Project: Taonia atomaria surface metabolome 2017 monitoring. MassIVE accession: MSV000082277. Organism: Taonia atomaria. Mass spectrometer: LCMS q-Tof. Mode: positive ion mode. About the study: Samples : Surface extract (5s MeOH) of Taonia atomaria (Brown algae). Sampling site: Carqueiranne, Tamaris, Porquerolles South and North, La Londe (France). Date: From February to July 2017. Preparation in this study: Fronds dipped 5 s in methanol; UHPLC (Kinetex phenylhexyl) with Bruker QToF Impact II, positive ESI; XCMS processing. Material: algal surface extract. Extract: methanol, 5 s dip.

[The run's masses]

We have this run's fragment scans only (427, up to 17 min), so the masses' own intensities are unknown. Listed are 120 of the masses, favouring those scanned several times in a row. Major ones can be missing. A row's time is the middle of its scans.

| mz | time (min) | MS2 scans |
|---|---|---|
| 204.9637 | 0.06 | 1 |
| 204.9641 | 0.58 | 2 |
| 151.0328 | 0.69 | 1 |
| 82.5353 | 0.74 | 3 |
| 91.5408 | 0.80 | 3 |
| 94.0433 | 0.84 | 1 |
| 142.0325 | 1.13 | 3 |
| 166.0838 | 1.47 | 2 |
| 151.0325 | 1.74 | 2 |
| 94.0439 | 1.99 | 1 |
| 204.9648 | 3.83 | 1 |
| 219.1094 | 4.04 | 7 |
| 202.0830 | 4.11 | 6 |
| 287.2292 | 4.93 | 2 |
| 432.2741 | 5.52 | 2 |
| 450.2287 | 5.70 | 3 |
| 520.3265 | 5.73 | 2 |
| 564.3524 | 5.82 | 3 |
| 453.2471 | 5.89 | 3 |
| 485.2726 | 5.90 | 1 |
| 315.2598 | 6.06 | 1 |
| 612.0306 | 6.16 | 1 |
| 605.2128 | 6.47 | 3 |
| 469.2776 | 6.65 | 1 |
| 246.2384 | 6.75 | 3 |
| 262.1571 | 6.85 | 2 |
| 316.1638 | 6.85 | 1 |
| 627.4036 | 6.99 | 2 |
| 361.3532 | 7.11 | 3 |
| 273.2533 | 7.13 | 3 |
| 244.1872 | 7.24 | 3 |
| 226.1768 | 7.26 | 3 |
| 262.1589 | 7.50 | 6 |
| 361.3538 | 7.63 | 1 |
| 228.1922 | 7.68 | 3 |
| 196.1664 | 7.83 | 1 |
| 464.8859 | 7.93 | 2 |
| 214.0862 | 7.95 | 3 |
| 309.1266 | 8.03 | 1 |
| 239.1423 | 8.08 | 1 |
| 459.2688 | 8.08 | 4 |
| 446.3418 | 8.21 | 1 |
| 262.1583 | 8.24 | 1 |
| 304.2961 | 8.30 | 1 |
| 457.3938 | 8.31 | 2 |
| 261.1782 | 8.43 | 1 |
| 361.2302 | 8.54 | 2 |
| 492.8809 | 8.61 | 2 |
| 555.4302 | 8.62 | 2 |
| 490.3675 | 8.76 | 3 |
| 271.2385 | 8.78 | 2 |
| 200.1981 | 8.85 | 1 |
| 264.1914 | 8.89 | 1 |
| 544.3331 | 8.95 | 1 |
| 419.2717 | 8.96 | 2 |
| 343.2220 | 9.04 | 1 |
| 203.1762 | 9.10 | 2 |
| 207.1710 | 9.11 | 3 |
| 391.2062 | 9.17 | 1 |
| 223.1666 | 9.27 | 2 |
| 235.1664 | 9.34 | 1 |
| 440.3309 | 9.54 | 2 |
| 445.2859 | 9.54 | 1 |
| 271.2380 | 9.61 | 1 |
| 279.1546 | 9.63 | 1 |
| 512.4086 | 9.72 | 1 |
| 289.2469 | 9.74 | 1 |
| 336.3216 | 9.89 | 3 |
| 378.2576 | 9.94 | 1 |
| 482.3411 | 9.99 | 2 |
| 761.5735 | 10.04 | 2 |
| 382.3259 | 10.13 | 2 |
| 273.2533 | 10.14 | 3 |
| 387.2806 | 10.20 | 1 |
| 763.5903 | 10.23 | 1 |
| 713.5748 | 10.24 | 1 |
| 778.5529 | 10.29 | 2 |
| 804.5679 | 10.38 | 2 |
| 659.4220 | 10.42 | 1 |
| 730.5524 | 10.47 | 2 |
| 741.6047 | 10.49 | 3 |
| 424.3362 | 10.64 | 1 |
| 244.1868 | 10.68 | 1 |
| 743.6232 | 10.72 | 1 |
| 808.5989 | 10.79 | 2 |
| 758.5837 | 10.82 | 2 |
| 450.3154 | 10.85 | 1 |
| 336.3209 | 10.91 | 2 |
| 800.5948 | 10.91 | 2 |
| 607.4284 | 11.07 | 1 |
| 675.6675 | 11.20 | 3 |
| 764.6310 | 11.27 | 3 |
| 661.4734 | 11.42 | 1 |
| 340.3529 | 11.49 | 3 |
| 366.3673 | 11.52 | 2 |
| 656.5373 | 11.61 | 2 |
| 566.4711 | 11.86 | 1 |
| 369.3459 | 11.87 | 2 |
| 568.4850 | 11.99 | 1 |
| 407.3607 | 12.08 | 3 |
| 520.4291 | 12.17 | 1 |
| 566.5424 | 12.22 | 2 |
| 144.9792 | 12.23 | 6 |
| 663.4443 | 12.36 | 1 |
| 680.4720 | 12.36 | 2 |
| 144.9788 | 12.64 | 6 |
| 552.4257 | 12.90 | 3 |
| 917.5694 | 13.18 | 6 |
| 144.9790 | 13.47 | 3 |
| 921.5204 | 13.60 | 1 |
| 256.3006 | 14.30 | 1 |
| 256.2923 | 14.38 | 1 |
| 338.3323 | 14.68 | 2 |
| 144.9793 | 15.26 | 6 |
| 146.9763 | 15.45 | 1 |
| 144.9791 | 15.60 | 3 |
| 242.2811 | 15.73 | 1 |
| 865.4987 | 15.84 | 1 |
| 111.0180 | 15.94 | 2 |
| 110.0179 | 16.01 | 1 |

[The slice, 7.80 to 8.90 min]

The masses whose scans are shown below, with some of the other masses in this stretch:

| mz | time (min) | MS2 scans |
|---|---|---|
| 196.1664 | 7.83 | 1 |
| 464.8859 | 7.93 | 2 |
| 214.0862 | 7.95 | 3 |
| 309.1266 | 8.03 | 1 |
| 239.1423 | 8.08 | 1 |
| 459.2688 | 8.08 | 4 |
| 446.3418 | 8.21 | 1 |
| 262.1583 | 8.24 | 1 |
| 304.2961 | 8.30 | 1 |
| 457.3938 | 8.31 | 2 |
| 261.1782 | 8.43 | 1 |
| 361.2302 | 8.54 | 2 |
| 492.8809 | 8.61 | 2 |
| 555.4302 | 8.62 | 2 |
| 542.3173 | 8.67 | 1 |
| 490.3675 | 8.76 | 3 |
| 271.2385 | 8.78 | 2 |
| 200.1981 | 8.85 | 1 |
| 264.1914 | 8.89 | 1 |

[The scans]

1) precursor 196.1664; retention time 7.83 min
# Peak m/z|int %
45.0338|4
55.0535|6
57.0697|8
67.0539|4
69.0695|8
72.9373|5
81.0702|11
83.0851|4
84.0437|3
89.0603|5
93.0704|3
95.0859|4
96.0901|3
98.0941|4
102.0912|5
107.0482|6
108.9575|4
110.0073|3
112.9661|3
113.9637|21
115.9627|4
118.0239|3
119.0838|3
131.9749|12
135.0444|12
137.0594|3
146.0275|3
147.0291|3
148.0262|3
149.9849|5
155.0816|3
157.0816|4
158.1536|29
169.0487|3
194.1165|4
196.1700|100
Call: Low-mass fragments fit 57.0697 C4H9+, 45.0338 C2H5O+. No confident formula. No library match.

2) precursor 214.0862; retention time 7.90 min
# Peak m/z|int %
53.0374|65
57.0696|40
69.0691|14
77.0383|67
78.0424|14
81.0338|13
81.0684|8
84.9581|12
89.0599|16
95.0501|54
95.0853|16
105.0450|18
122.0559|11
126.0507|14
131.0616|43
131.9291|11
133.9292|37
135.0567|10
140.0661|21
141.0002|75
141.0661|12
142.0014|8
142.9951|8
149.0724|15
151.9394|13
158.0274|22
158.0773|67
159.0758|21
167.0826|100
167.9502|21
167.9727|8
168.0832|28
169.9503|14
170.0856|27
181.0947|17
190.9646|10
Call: Low-mass fragments fit 89.0599 C4H9O2+, 81.0338 C5H5O+, 77.0383 C6H5+, 57.0696 C4H9+. Possible markers: 89.0599 (polyethylene glycol unit). No confident formula. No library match.

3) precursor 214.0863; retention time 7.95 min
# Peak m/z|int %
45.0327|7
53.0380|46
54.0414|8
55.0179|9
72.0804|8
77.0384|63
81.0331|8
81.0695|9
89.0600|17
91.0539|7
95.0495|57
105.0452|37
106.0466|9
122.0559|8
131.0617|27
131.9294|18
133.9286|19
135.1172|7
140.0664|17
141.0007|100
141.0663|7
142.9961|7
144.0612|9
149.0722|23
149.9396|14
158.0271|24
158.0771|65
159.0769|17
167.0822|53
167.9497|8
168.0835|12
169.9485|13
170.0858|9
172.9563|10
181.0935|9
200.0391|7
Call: Low-mass fragments fit 135.1172 C10H15+, 95.0495 C6H7O+, 91.0539 C7H7+, 89.0600 C4H9O2+, 81.0695 C6H9+, 77.0384 C6H5+, 72.0804 C4H10N+, 55.0179 C3H3O+, 53.0380 C4H5+, 45.0327 C2H5O+. Possible markers: 89.0600 (polyethylene glycol unit). No confident formula. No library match.

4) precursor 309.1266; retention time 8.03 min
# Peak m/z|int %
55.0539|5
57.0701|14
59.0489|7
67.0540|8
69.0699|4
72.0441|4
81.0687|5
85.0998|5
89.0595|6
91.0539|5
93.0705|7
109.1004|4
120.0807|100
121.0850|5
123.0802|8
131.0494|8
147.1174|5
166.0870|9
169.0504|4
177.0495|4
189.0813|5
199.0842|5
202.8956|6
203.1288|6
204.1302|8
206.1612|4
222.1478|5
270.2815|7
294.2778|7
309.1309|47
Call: Ranked ion formulas (unconfirmed): C11H21N2O8+ 0.68. The first would be C11H20N2O8 as [M+H]+. Assuming C11H21N2O8+: fragment formulas: 203.1288 C10H19O4+, 177.0495 C5H9N2O5+, 169.0504 C8H9O4+, 166.0870 C9H12NO2+, 131.0494 C9H7O+, 123.0802 C8H11O+, 120.0807 C8H10N+, 109.1004 C8H13+, 93.0705 C7H9+, 91.0539 C7H7+, 89.0595 C4H9O2+, 72.0441 C3H6NO+, 69.0699 C5H9+, 67.0540 C5H7+, 59.0489 C3H7O+, 57.0701 C4H9+, 55.0539 C4H7+. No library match.

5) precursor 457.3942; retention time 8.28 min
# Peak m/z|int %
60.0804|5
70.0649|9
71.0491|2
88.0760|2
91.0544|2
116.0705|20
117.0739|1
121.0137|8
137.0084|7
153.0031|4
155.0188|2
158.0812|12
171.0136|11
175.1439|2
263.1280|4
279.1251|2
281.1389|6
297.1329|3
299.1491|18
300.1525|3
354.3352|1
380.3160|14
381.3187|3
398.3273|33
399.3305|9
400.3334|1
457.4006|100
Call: Low-mass fragments fit 158.0812 C7H12NO3+, 116.0705 C5H10NO2+, 88.0760 C4H10NO+, 70.0649 C4H8N+, 60.0804 C3H10N+. Possible markers: 70.0649 (proline immonium). No confident formula. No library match.

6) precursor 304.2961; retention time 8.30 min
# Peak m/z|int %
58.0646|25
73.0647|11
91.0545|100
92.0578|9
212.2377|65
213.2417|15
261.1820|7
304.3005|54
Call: Benzododecinium, CCCCCCCCCCCC[N+](C)(C)Cc1ccccc1 or a close isomer (C21H38N, [M]+). Likely class: Benzene and substituted derivatives.
Peak assignments: 304.3005 precursor | 212.2377 C14H30N+ (C7H8 lost) | 91.0545 C7H7+ | 58.0646 C3H8N+

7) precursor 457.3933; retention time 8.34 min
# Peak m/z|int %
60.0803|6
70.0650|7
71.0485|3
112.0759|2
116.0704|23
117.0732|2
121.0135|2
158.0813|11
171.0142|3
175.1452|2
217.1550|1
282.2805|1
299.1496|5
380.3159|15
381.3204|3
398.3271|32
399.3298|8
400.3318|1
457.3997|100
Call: Low-mass fragments fit 158.0813 C7H12NO3+, 116.0704 C5H10NO2+, 112.0759 C6H10NO+, 70.0650 C4H8N+, 60.0803 C3H10N+. Possible markers: 70.0650 (proline immonium). No confident formula. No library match.

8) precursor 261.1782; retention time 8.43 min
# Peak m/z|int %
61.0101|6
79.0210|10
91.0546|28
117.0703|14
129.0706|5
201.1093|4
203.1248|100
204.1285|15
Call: No confident formula. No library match.

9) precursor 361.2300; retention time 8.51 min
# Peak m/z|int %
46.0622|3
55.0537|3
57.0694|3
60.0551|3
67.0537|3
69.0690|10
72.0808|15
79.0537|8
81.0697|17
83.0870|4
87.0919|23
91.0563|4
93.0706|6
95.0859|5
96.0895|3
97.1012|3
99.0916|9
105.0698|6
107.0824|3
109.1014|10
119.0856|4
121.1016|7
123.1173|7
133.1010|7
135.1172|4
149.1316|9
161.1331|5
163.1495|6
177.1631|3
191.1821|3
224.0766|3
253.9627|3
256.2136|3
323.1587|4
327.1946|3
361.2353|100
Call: Low-mass fragments fit 161.1331 C12H17+, 149.1316 C11H17+, 135.1172 C10H15+, 133.1010 C10H13+, 123.1173 C9H15+, 121.1016 C9H13+, 119.0856 C9H11+, 109.1014 C8H13+, 105.0698 C8H9+, 99.0916 C5H11N2+, 97.1012 C7H13+, 95.0859 C7H11+, 93.0706 C7H9+, 87.0919 C4H11N2+, 81.0697 C6H9+, 79.0537 C6H7+, 72.0808 C4H10N+, 69.0690 C5H9+, 67.0537 C5H7+, 57.0694 C4H9+, 55.0537 C4H7+. Ranked ion formulas (unconfirmed): C17H33N2O6+ 0.45. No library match.

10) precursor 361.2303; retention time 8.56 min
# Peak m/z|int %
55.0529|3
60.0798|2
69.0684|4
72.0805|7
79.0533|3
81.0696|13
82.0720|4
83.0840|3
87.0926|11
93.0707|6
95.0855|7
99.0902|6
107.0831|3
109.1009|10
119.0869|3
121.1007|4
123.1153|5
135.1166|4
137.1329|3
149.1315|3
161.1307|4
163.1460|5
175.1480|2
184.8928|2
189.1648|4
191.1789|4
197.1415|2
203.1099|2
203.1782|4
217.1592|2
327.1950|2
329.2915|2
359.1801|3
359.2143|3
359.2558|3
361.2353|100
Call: Low-mass fragments fit 149.1315 C11H17+, 137.1329 C10H17+, 135.1166 C10H15+, 121.1007 C9H13+, 109.1009 C8H13+, 95.0855 C7H11+, 93.0707 C7H9+, 81.0696 C6H9+, 79.0533 C6H7+, 72.0805 C4H10N+, 60.0798 C3H10N+. No confident formula. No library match.

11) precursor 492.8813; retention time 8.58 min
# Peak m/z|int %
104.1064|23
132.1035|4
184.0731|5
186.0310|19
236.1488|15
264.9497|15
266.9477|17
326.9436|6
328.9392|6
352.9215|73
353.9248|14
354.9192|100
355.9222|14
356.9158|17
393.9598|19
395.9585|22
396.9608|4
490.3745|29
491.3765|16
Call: Likely inorganic or metal-containing ion.

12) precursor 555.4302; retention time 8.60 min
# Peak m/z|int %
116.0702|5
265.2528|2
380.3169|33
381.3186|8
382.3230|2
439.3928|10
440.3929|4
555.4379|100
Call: Composition C31H59N2O6+; not identified further. Likely class: Carboxylic acids and derivatives.
Peak assignments: 555.4379 precursor | 380.3169 C23H42NO3+ | 265.2528 C18H33O+ | 116.0702 C5H10NO2+

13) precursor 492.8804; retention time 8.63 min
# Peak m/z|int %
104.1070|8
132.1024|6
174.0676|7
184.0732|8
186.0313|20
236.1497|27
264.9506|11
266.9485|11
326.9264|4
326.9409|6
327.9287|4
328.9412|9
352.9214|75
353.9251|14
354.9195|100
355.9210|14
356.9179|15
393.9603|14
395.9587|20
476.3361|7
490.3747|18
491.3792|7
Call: Likely inorganic or metal-containing ion.

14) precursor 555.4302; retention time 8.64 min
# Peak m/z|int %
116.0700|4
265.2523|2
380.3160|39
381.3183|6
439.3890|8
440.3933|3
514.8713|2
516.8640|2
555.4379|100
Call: Composition C31H59N2O6+; not identified further. Likely class: Carboxylic acids and derivatives.
Peak assignments: 555.4379 precursor | 439.3890 C26H51N2O3+ | 380.3160 C23H42NO3+ | 265.2523 C18H33O+ | 116.0700 C5H10NO2+

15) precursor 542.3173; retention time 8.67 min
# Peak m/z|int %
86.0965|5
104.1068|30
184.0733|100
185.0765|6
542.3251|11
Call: Level 3: LPC 20:5 | C28H48NO7P | [M+H]+.
Peak assignments: 542.3251 precursor | 184.0733 C5H15NO4P+ | 104.1068 C5H14NO+ | 86.0965 C5H12N+

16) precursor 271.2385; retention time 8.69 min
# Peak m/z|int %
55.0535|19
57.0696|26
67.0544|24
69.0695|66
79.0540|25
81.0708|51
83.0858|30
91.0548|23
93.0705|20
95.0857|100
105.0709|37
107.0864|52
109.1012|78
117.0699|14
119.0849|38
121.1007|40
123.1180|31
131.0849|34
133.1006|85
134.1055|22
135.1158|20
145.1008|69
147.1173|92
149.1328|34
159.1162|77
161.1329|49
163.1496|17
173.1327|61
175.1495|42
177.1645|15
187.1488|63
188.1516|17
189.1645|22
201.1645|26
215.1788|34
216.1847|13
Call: Composition C20H31+; not identified further.
Peak assignments: 215.1788 C16H23+ (C4H8 lost) | 201.1645 C15H21+ (C5H10 lost) | 189.1645 C14H21+ (C6H10 lost) | 187.1488 C14H19+ (C6H12 lost) | 177.1645 C13H21+ (C7H10 lost) | 173.1327 C13H17+ (C7H14 lost) | 161.1329 C12H17+ | 159.1162 C12H15+ | 149.1328 C11H17+ | 147.1173 C11H15+ | 145.1008 C11H13+ | 135.1158 C10H15+ | 133.1006 C10H13+ | 131.0849 C10H11+ | 121.1007 C9H13+ | 119.0849 C9H11+ | 117.0699 C9H9+ | 109.1012 C8H13+ | 107.0864 C8H11+ | 95.0857 C7H11+ | 93.0705 C7H9+ | 91.0548 C7H7+ | 83.0858 C6H11+ | 79.0540 C6H7+ | 69.0695 C5H9+ | 67.0544 C5H7+ | 57.0696 C4H9+ | 55.0535 C4H7+

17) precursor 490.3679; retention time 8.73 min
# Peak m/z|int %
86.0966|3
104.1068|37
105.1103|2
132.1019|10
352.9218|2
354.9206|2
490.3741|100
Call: [M+H]+ of C26H51NO7; probably LDGCC 16:0, CCCCCCCCCCCCCCCC(=O)OCC(O)COC(OCC[N+](C)(C)C)C(=O)[O-] or a near isomer.
Peak assignments: 490.3741 precursor | 132.1019 C6H14NO2+ | 104.1068 C5H14NO+ | 86.0966 C5H12N+

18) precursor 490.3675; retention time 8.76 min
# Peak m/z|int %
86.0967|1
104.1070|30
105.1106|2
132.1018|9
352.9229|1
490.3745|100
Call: [M+H]+ of C26H51NO7; probably LDGCC 16:0, CCCCCCCCCCCCCCCC(=O)OCC(O)COC(OCC[N+](C)(C)C)C(=O)[O-] or a near isomer.
Peak assignments: 490.3745 precursor | 132.1018 C6H14NO2+ | 104.1070 C5H14NO+ | 86.0967 C5H12N+

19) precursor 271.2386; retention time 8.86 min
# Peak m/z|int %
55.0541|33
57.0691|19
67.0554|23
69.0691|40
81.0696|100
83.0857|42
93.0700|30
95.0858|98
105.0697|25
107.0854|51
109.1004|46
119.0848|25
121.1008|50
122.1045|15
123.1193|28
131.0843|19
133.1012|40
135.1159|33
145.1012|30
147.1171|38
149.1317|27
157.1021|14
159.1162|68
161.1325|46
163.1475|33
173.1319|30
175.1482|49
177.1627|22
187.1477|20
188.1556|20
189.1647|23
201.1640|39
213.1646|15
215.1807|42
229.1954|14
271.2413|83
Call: Composition C20H31+; not identified further.
Peak assignments: 271.2413 precursor | 229.1954 C17H25+ (C3H6 lost) | 213.1646 C16H21+ (C4H10 lost) | 201.1640 C15H21+ (C5H10 lost) | 189.1647 C14H21+ (C6H10 lost) | 188.1556 C14H20+• | 187.1477 C14H19+ (C6H12 lost) | 177.1627 C13H21+ (C7H10 lost) | 175.1482 C13H19+ (C7H12 lost) | 173.1319 C13H17+ (C7H14 lost) | 163.1475 C12H19+ | 161.1325 C12H17+ | 159.1162 C12H15+ | 149.1317 C11H17+ | 147.1171 C11H15+ | 145.1012 C11H13+ | 135.1159 C10H15+ | 133.1012 C10H13+ | 121.1008 C9H13+ | 119.0848 C9H11+ | 109.1004 C8H13+ | 107.0854 C8H11+ | 105.0697 C8H9+ | 95.0858 C7H11+ | 93.0700 C7H9+ | 83.0857 C6H11+ | 81.0696 C6H9+ | 69.0691 C5H9+ | 57.0691 C4H9+ | 55.0541 C4H7+

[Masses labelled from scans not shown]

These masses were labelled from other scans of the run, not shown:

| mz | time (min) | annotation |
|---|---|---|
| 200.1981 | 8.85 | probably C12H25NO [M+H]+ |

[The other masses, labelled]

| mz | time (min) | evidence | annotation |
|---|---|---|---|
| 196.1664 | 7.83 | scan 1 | unlabelled |
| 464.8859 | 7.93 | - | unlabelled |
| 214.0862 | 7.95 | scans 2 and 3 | unlabelled |
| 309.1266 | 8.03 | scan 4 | unlabelled |
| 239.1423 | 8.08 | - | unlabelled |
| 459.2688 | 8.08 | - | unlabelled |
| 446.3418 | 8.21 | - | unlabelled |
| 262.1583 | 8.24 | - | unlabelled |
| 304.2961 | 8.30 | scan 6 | Benzododecinium or an isomer, C21H38N [M]+, usually a lab contaminant |
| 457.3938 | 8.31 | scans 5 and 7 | unlabelled |
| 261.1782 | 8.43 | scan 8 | unlabelled |
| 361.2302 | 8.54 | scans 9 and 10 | unlabelled |
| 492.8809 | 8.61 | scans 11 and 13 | probably an inorganic or metal-containing ion |
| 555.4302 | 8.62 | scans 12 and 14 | C31H59N2O6+ |
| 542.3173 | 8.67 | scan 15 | LPC 20:5, C28H48NO7P [M+H]+ |
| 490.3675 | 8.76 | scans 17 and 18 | likely LDGCC 16:0 or an isomer, C26H51NO7 [M+H]+ |
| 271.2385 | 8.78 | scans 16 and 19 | C20H31+ |
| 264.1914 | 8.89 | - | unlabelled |